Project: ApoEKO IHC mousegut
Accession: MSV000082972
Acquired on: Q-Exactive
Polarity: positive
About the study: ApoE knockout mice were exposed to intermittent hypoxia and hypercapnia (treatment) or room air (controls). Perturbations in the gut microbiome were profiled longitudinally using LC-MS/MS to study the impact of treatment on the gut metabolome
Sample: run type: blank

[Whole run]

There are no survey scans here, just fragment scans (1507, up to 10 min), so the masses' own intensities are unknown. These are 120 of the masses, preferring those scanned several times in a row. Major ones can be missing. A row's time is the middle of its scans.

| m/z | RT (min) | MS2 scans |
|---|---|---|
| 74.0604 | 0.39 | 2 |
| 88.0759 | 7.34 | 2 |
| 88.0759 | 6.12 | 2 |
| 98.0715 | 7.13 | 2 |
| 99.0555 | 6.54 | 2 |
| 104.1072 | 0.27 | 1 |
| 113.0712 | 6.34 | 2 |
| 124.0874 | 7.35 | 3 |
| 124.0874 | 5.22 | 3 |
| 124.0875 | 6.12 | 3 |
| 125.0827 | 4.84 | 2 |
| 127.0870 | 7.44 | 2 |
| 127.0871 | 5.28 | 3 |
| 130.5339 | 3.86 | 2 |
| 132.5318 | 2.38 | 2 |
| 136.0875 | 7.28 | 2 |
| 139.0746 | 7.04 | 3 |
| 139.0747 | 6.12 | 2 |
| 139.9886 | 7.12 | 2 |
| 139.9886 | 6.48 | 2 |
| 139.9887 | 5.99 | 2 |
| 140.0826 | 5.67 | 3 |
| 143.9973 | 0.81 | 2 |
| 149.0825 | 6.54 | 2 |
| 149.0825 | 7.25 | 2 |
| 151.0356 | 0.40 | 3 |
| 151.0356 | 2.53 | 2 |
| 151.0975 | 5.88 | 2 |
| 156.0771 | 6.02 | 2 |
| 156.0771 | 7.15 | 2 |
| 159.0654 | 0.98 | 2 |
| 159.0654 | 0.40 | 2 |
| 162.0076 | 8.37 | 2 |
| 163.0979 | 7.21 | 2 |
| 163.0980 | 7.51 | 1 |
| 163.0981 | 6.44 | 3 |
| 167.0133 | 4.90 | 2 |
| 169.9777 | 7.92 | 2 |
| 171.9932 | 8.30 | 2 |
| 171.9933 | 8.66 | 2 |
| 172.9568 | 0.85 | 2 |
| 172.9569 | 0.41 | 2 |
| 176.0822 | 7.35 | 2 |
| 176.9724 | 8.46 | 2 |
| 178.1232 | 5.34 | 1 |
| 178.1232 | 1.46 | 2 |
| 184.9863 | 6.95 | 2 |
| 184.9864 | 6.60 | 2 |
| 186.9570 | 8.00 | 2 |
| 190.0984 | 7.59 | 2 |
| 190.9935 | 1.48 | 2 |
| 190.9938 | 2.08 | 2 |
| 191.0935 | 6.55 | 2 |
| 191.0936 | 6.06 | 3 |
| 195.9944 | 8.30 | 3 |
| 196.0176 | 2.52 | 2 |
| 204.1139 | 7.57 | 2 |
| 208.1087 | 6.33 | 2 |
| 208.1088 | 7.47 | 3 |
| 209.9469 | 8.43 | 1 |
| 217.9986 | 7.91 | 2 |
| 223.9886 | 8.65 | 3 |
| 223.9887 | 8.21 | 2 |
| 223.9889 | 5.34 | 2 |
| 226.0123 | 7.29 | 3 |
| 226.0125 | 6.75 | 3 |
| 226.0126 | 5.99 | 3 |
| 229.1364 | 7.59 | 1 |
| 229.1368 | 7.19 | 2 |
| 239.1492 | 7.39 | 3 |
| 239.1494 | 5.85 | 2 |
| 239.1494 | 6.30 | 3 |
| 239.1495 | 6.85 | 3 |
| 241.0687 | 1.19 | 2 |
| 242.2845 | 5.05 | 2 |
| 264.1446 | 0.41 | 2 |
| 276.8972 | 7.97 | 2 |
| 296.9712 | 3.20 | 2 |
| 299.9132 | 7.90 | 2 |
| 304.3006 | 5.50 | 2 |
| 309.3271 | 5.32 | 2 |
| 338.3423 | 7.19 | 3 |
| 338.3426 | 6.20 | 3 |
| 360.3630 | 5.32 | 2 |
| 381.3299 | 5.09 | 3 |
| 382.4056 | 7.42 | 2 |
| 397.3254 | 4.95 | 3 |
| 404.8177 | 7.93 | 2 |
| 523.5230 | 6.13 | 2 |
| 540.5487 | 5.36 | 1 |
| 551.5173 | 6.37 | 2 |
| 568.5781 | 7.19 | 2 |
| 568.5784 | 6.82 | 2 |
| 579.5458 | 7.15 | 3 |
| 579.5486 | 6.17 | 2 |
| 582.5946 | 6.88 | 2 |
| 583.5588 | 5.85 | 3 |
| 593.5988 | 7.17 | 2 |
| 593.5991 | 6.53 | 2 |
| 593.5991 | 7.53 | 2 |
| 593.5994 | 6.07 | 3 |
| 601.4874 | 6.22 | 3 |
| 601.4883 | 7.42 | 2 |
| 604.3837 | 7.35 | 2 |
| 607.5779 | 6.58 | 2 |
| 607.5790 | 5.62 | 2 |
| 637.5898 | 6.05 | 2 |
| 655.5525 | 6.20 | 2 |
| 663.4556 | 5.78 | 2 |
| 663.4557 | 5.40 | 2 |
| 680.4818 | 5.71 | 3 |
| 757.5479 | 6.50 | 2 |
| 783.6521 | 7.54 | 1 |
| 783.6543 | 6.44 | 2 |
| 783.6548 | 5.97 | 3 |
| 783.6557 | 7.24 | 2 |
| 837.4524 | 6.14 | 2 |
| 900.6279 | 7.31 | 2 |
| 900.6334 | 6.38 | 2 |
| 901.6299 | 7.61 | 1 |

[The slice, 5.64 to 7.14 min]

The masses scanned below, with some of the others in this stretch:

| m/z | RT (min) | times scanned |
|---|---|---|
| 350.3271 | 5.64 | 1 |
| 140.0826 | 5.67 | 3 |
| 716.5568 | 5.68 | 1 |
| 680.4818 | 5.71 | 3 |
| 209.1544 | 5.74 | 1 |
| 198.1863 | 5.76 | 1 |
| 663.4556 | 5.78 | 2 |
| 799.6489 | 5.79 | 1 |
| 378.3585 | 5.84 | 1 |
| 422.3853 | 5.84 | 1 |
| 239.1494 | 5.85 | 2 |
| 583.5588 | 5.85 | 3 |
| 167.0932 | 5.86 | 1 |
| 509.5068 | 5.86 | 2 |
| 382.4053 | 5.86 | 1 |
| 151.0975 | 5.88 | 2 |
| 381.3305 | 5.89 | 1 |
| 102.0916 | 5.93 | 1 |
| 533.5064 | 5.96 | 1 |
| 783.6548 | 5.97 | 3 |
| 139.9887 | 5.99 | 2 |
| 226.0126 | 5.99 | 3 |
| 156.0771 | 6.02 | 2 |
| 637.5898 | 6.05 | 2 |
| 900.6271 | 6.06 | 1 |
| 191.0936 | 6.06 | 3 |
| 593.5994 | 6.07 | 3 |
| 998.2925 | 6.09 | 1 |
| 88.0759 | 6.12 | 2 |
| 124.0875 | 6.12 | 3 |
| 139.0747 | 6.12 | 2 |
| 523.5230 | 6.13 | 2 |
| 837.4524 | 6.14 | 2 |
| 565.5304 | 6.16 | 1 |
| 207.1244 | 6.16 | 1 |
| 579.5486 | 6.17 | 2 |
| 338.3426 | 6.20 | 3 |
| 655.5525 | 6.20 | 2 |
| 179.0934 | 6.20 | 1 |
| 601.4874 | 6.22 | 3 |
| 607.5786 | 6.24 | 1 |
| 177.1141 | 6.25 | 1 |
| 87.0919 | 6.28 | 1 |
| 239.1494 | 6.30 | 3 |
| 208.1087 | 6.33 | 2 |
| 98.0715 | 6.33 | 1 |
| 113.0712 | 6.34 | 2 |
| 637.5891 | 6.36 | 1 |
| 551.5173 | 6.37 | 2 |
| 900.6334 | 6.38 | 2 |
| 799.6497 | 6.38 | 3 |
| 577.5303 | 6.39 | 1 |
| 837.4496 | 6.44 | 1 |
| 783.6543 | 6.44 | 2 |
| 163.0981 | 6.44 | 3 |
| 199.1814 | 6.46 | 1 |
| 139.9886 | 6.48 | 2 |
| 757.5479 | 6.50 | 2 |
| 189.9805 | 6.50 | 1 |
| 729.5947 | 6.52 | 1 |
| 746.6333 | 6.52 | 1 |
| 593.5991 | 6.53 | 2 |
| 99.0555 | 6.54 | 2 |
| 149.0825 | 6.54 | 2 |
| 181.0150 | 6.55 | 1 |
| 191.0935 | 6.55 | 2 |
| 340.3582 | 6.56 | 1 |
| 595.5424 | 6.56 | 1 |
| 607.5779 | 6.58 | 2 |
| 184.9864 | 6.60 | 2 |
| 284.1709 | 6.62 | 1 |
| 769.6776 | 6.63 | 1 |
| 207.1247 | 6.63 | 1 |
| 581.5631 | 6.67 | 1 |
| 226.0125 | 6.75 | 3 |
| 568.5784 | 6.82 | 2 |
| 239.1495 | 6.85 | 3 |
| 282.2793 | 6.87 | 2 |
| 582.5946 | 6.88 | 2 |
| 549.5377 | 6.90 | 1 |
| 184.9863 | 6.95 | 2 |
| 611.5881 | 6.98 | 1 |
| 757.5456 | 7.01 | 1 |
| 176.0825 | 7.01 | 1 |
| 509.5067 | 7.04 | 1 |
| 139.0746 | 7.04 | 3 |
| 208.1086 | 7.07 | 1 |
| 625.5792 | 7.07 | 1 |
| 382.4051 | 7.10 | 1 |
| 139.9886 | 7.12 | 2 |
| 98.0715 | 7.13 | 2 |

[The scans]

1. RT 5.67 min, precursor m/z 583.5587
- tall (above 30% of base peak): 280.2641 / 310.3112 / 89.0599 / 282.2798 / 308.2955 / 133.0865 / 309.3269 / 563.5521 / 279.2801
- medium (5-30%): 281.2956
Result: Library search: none. No formula scored well. Precursor loses HF to 563.5521.

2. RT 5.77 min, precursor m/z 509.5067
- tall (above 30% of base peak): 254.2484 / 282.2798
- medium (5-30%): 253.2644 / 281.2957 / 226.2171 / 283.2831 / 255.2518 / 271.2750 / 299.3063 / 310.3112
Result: Tentatively N-[2-(tetradecanoylamino)ethyl]hexadecanamide, CCCCCCCCCCCCCCCC(=O)NCCNC(=O)CCCCCCCCCCCCC or a related isomer (C32H64N2O2, [M+H]+).
Candidates for C32H64N2O2 [M+H]+, with the chance of each: N-[2-(tetradecanoylamino)ethyl]hexadecanamide, CCCCCCCCCCCCCCCC(=O)NCCNC(=O)CCCCCCCCCCCCC: 0.46; none of these: 0.54
Peak formulas, by exact mass: 226.2171: C14H28NO+; 253.2644: C16H33N2+; 254.2484: C16H32NO+; 271.2750: C16H35N2O+; 281.2957: C18H37N2+; 282.2798: C18H36NO+; 299.3063: C18H39N2O+; 310.3112: C20H40NO+

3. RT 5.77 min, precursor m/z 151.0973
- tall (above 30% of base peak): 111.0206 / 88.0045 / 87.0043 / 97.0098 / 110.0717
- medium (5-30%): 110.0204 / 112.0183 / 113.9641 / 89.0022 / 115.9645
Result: Ion formula probably C6H15O4+. May be an in-source fragment. Much of the strong signal is not assigned to this ion.

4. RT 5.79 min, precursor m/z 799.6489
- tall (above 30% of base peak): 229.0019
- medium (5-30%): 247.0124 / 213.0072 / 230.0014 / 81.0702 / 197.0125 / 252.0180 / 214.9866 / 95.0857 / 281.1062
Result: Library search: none. No formula scored well.

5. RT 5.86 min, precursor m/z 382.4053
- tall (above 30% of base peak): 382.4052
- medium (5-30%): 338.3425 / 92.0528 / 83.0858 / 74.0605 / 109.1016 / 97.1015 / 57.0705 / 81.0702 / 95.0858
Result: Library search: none. No formula scored well.

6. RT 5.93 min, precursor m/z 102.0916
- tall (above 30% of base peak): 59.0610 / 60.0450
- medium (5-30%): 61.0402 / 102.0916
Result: The ion is C5H12NO+. Much of the strong signal is not assigned to this ion.

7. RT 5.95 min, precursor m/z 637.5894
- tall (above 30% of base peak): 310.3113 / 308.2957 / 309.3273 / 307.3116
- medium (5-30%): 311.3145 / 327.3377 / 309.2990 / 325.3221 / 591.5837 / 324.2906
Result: Ion formula probably C39H77N2O4+.
Peak formulas, by exact mass: 307.3116: C20H39N2+; 308.2957: C20H38NO+; 309.3273: C20H41N2+; 310.3113: C20H40NO+; 324.2906: C20H38NO2+; 325.3221: C20H41N2O+; 327.3377: C20H43N2O+; 591.5837: C38H75N2O2+ loss of CH2O2

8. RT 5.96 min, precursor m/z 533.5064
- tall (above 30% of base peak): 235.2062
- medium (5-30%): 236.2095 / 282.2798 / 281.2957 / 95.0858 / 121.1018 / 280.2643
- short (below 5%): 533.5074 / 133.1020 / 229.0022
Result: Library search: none. Formula candidates: C34H65N2O2+, score 0.18.

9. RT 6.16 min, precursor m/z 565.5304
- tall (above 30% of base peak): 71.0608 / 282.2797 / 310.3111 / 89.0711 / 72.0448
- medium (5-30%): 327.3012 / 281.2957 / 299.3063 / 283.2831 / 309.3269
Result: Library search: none. Formula candidates: C35H69N2O3+, score 0.40.

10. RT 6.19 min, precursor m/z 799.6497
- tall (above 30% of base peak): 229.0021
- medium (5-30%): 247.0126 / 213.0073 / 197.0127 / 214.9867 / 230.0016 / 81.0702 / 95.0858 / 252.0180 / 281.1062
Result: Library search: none. No formula scored well.

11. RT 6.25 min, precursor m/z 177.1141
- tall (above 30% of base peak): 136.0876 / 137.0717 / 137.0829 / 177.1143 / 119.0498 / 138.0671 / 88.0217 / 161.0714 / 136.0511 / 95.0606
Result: Ion formula probably C9H13N4+. Another ion of the same compound would help confirm this.

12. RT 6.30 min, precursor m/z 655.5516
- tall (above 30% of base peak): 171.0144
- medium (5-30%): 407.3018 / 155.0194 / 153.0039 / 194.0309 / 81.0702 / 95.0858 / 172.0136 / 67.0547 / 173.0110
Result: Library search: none. No formula scored well.

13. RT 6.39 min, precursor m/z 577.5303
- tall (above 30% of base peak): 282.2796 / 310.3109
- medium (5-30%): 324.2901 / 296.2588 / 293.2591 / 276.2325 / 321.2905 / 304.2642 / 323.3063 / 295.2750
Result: Ion formula probably C36H69N2O3+. Another ion of the same compound would help confirm this.
Peak formulas, by exact mass: 276.2325: C18H30NO+; 282.2796: C18H36NO+; 293.2591: C18H33N2O+; 295.2750: C18H35N2O+; 296.2588: C18H34NO2+; 304.2642: C20H34NO+; 310.3109: C20H40NO+; 321.2905: C20H37N2O+; 323.3063: C20H39N2O+; 324.2901: C20H38NO2+

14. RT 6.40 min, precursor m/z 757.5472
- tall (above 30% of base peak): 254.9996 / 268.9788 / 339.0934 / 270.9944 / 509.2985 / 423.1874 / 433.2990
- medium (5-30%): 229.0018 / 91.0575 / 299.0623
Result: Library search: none. No formula scored well.

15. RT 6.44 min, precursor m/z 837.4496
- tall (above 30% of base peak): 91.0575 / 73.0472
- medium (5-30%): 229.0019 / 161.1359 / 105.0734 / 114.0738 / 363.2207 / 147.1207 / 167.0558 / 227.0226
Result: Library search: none. No formula scored well.

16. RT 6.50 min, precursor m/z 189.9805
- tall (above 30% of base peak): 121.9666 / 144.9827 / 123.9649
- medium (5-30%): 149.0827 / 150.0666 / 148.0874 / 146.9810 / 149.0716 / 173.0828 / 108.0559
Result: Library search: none. No formula scored well.

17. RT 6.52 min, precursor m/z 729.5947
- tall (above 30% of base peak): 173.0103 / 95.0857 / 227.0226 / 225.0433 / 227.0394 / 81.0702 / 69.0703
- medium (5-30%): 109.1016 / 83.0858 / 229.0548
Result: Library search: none. No formula scored well.

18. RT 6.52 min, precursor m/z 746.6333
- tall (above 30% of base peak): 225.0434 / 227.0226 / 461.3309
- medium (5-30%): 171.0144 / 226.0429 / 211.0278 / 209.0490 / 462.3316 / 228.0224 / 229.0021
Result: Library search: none. No formula scored well.

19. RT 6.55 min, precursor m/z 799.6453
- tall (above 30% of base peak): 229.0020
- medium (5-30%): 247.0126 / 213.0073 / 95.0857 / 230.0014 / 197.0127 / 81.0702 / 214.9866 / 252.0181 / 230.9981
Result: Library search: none. No formula scored well.

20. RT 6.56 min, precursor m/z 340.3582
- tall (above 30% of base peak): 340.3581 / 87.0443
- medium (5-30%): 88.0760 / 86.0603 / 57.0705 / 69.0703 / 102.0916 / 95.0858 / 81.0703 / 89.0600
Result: Ion formula probably C22H46NO+. May be an in-source fragment.
Peak formulas, by exact mass: 57.0705: C4H9+; 69.0703: C5H9+; 81.0703: C6H9+; 86.0603: C4H8NO+; 88.0760: C4H10NO+; 95.0858: C7H11+; 102.0916: C5H12NO+; 340.3581: precursor

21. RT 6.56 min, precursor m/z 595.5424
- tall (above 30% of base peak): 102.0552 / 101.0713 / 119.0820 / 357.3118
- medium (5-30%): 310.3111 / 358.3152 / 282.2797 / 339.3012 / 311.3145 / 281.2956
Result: Ion formula probably C36H71N2O4+.
Candidates for C36H70N2O4 [M+H]+, with the chance of each: methyl 2,3-bis(hexadecanoylamino)propanoate, CCCCCCCCCCCCCCCC(=O)NCC(NC(=O)CCCCCCCCCCCCCCC)C(=O)OC: 0.10; none of these: 0.90
Peak formulas, by exact mass: 101.0713: C4H9N2O+; 102.0552: C4H8NO2+; 119.0820: C4H11N2O2+; 281.2956: C18H37N2+; 282.2797: C18H36NO+; 310.3111: C20H40NO+; 339.3012: C20H39N2O2+; 357.3118: C20H41N2O3+

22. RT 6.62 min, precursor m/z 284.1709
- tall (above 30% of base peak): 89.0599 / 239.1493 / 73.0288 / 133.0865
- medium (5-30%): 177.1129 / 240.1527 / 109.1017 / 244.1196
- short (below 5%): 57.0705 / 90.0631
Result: Likely formula C11H22O7 ([M+NH4]+, ion C11H26NO7+). Likely class: Carboxylic acids and derivatives.
Candidates for C11H22O7 [M+NH4]+, with the chance of each: O=COCCOCCOCCOCCOCCO (in silico): 0.21; none of these: 0.79
Peak formulas, by exact mass: 57.0705: C4H9+; 73.0288: C3H5O2+; 89.0599: C4H9O2+; 109.1017: C8H13+; 133.0865: C6H13O3+; 177.1129: C8H17O4+; 239.1493: C10H23O6+ loss of CH3NO

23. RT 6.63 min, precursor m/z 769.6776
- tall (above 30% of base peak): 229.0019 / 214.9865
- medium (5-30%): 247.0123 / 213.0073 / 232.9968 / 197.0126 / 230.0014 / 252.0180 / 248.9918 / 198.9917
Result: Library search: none. No formula scored well.

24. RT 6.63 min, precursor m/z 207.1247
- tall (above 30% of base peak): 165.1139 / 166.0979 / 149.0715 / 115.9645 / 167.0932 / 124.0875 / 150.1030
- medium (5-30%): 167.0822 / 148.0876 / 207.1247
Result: Ion formula probably C10H15N4O+. Another ion of the same compound would help confirm this.
Peak formulas, by exact mass: 124.0875: C6H10N3+ loss of C4H5NO; 148.0876: C8H10N3+ loss of C2H5NO; 149.0715: C8H9N2O+ loss of C2H6N2; 150.1030: C8H12N3+ loss of C2H3NO; 165.1139: C8H13N4+ loss of C2H2O; 166.0979: C8H12N3O+ loss of C2H3N; 167.0932: C7H11N4O+ loss of C3H4; 207.1247: precursor

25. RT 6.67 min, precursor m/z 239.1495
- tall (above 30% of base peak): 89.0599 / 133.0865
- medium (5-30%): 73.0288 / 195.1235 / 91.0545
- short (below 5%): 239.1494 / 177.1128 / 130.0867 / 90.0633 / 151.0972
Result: The ion is C10H23O6+. Likely class: Organooxygen compounds.
Peak formulas, by exact mass: 73.0288: C3H5O2+; 89.0599: C4H9O2+; 91.0545: C7H7+; 133.0865: C6H13O3+; 177.1128: C8H17O4+ loss of C2H6O2; 195.1235: C8H19O5+ loss of C2H4O; 239.1494: precursor

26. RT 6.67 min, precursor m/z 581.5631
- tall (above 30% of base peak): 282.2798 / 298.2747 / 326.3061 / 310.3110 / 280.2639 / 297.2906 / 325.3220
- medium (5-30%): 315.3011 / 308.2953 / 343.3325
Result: Ion formula probably C36H73N2O3+.
Peak formulas, by exact mass: 280.2639: C18H34NO+; 282.2798: C18H36NO+; 297.2906: C18H37N2O+; 298.2747: C18H36NO2+; 308.2953: C20H38NO+; 310.3110: C20H40NO+; 315.3011: C18H39N2O2+; 325.3220: C20H41N2O+; 326.3061: C20H40NO2+; 343.3325: C20H43N2O2+

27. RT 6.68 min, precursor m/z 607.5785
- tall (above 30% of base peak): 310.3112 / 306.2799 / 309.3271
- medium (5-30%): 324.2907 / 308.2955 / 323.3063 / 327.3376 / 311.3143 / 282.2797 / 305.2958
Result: Likely formula C38H74N2O3 ([M+H]+, ion C38H75N2O3+). Likely class: Fatty Acyls.
Peak formulas, by exact mass: 282.2797: C18H36NO+; 305.2958: C20H37N2+; 306.2799: C20H36NO+; 308.2955: C20H38NO+; 309.3271: C20H41N2+; 310.3112: C20H40NO+; 323.3063: C20H39N2O+; 324.2907: C20H38NO2+; 327.3376: C20H43N2O+

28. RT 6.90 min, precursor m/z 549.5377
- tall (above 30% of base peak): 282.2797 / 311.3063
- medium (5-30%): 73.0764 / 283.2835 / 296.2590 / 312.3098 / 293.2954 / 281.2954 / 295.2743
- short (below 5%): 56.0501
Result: Ion formula probably C35H69N2O2+.
Candidates for C35H68N2O2 [M+H]+, with the chance of each: 1-(3-hexadecanoylimidazolidin-1-yl)hexadecan-1-one, CCCCCCCCCCCCCCCC(=O)N1CCN(C(=O)CCCCCCCCCCCCCCC)C1: 0.12; none of these: 0.88
Peak formulas, by exact mass: 73.0764: C3H9N2+; 281.2954: C18H37N2+; 282.2797: C18H36NO+; 293.2954: C19H37N2+; 295.2743: C18H35N2O+; 296.2590: C18H34NO2+; 311.3063: C19H39N2O+

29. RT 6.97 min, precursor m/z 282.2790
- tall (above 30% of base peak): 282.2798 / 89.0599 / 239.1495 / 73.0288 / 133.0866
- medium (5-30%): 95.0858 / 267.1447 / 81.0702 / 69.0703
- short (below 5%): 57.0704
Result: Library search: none. No formula scored well.

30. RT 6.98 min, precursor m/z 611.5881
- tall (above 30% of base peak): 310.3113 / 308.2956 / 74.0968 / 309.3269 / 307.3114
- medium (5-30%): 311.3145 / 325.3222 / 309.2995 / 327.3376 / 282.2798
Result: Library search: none. Formula candidates: C41H75N2O+, score 0.39.

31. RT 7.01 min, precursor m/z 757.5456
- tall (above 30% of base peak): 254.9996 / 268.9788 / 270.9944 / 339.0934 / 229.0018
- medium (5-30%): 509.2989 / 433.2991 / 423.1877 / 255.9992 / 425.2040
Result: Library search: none. No formula scored well.

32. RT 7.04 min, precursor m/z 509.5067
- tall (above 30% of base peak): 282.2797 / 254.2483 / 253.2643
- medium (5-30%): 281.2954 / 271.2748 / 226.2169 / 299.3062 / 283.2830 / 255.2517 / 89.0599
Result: Tentatively N-[2-(tetradecanoylamino)ethyl]hexadecanamide, CCCCCCCCCCCCCCCC(=O)NCCNC(=O)CCCCCCCCCCCCC or a related isomer (C32H64N2O2, [M+H]+).
Candidates for C32H64N2O2 [M+H]+, with the chance of each: N-[2-(tetradecanoylamino)ethyl]hexadecanamide, CCCCCCCCCCCCCCCC(=O)NCCNC(=O)CCCCCCCCCCCCC: 0.46; none of these: 0.54
Peak formulas, by exact mass: 226.2169: C14H28NO+; 253.2643: C16H33N2+; 254.2483: C16H32NO+; 271.2748: C16H35N2O+; 281.2954: C18H37N2+; 282.2797: C18H36NO+; 299.3062: C18H39N2O+

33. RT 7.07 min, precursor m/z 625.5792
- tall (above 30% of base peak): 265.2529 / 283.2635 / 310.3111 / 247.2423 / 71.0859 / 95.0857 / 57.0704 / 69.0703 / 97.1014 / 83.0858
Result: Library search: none. No formula scored well.

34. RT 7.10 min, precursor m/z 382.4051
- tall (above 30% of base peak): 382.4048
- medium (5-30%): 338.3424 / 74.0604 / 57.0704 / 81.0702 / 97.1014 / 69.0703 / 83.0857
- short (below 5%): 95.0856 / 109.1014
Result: Likely formula C25H51NO ([M+H]+, ion C25H52NO+).
Peak formulas, by exact mass: 57.0704: C4H9+; 69.0703: C5H9+; 74.0604: C3H8NO+; 81.0702: C6H9+; 83.0857: C6H11+; 95.0856: C7H11+; 97.1014: C7H13+; 109.1014: C8H13+; 338.3424: C22H44NO+ loss of C3H8; 382.4048: precursor

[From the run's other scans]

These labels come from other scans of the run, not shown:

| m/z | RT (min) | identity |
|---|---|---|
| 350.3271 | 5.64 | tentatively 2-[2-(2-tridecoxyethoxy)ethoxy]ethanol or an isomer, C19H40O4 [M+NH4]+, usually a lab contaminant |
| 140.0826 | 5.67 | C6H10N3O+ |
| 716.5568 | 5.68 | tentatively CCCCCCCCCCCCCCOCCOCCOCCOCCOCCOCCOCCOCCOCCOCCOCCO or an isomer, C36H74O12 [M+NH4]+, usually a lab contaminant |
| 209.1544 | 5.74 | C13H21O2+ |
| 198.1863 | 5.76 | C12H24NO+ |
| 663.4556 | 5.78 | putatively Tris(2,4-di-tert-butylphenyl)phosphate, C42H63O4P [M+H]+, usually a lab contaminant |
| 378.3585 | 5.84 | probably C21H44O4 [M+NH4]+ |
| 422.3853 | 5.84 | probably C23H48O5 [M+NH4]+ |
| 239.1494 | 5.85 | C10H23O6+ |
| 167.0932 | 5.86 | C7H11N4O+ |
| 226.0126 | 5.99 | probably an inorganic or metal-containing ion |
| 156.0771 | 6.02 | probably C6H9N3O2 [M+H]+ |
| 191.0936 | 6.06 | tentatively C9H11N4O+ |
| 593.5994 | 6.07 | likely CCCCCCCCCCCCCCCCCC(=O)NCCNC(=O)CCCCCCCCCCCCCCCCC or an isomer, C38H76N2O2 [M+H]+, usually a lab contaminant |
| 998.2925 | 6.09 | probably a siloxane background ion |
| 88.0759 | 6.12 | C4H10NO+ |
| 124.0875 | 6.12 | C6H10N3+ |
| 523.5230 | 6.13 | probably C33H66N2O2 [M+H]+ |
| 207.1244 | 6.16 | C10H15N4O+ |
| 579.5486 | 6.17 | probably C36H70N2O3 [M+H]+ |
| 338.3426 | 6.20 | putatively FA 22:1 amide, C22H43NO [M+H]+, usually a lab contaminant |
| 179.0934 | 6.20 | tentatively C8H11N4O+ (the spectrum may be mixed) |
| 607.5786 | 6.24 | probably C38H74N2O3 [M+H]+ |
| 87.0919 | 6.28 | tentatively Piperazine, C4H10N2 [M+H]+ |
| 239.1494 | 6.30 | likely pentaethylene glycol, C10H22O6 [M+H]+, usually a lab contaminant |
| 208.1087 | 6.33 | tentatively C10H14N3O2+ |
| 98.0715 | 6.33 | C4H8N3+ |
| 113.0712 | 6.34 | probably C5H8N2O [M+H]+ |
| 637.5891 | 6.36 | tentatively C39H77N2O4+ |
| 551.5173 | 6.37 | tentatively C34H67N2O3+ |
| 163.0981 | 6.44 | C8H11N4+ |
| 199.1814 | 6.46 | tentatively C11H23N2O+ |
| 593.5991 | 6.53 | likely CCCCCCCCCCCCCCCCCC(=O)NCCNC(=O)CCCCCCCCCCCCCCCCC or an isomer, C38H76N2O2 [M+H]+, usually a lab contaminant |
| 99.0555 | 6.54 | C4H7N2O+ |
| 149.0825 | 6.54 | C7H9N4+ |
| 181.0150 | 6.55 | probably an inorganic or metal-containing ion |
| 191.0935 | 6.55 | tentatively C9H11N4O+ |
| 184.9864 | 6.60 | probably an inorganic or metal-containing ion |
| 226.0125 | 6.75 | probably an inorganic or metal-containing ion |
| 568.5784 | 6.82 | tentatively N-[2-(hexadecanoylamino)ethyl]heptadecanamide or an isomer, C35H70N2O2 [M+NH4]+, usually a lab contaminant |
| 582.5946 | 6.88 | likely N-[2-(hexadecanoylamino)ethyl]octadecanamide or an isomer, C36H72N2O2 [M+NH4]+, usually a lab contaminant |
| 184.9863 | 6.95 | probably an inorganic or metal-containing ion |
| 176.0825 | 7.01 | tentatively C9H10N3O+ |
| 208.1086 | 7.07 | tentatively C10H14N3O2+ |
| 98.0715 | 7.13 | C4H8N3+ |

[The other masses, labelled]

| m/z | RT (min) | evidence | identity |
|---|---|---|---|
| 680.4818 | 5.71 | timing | probably [M+NH4]+ of the molecule that gives 663.4556 (putatively Tris(2,4-di-tert-butylphenyl)phosphate), usually a lab contaminant |
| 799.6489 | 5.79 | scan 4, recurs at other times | unknown (perhaps background, or a peak's tail) |
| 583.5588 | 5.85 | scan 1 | unknown |
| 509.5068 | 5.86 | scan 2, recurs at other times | tentatively N-[2-(tetradecanoylamino)ethyl]hexadecanamide or an isomer, C32H64N2O2 [M+H]+, usually a lab contaminant (perhaps background, or a peak's tail) |
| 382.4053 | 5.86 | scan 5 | unknown |
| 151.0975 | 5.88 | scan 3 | tentatively C6H15O4+ (the spectrum may be mixed) |
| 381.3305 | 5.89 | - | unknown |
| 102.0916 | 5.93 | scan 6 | probably C5H12NO+ (the spectrum may be mixed) |
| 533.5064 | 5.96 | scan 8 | unknown |
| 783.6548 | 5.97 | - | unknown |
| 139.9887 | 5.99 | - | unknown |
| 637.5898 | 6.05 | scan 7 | tentatively C39H77N2O4+ |
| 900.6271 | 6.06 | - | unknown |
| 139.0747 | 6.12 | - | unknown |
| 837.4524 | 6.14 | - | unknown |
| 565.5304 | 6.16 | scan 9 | unknown |
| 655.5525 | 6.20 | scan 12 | unknown |
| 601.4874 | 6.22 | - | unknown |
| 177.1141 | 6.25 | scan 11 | tentatively C9H13N4+ |
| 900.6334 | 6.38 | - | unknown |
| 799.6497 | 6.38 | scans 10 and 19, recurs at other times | unknown (perhaps background, or a peak's tail) |
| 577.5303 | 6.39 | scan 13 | tentatively C36H69N2O3+ |
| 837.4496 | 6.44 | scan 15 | unknown |
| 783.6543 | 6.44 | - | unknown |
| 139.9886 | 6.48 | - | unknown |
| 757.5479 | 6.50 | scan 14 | unknown |
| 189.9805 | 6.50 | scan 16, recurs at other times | unknown (perhaps background, or a peak's tail) |
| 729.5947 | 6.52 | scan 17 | unknown |
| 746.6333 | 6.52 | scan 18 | unknown |
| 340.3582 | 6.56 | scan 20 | tentatively C22H46NO+ |
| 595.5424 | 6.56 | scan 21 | tentatively C36H71N2O4+ |
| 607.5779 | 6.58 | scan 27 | probably C38H74N2O3 [M+H]+ |
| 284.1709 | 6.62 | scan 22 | probably C11H22O7 [M+NH4]+ |
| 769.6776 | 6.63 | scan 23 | unknown |
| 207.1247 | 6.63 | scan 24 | tentatively C10H15N4O+ |
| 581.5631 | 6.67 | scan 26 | tentatively C36H73N2O3+ |
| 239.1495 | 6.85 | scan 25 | C10H23O6+ |
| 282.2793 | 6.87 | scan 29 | unknown |
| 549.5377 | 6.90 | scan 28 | tentatively C35H69N2O2+ |
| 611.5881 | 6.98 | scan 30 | unknown |
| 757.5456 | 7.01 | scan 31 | unknown |
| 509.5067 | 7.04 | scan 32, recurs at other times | tentatively N-[2-(tetradecanoylamino)ethyl]hexadecanamide or an isomer, C32H64N2O2 [M+H]+, usually a lab contaminant (perhaps background, or a peak's tail) |
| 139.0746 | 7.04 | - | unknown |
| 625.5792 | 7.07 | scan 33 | unknown |
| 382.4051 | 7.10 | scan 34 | probably C25H51NO [M+H]+ |
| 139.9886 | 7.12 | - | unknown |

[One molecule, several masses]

- At 5.78 min, 2 masses probably come from one molecule, putatively Tris(2,4-di-tert-butylphenyl)phosphate (C42H63O4P), usually a lab contaminant: 663.4556 [M+H]+ and 680.4818 [M+NH4]+.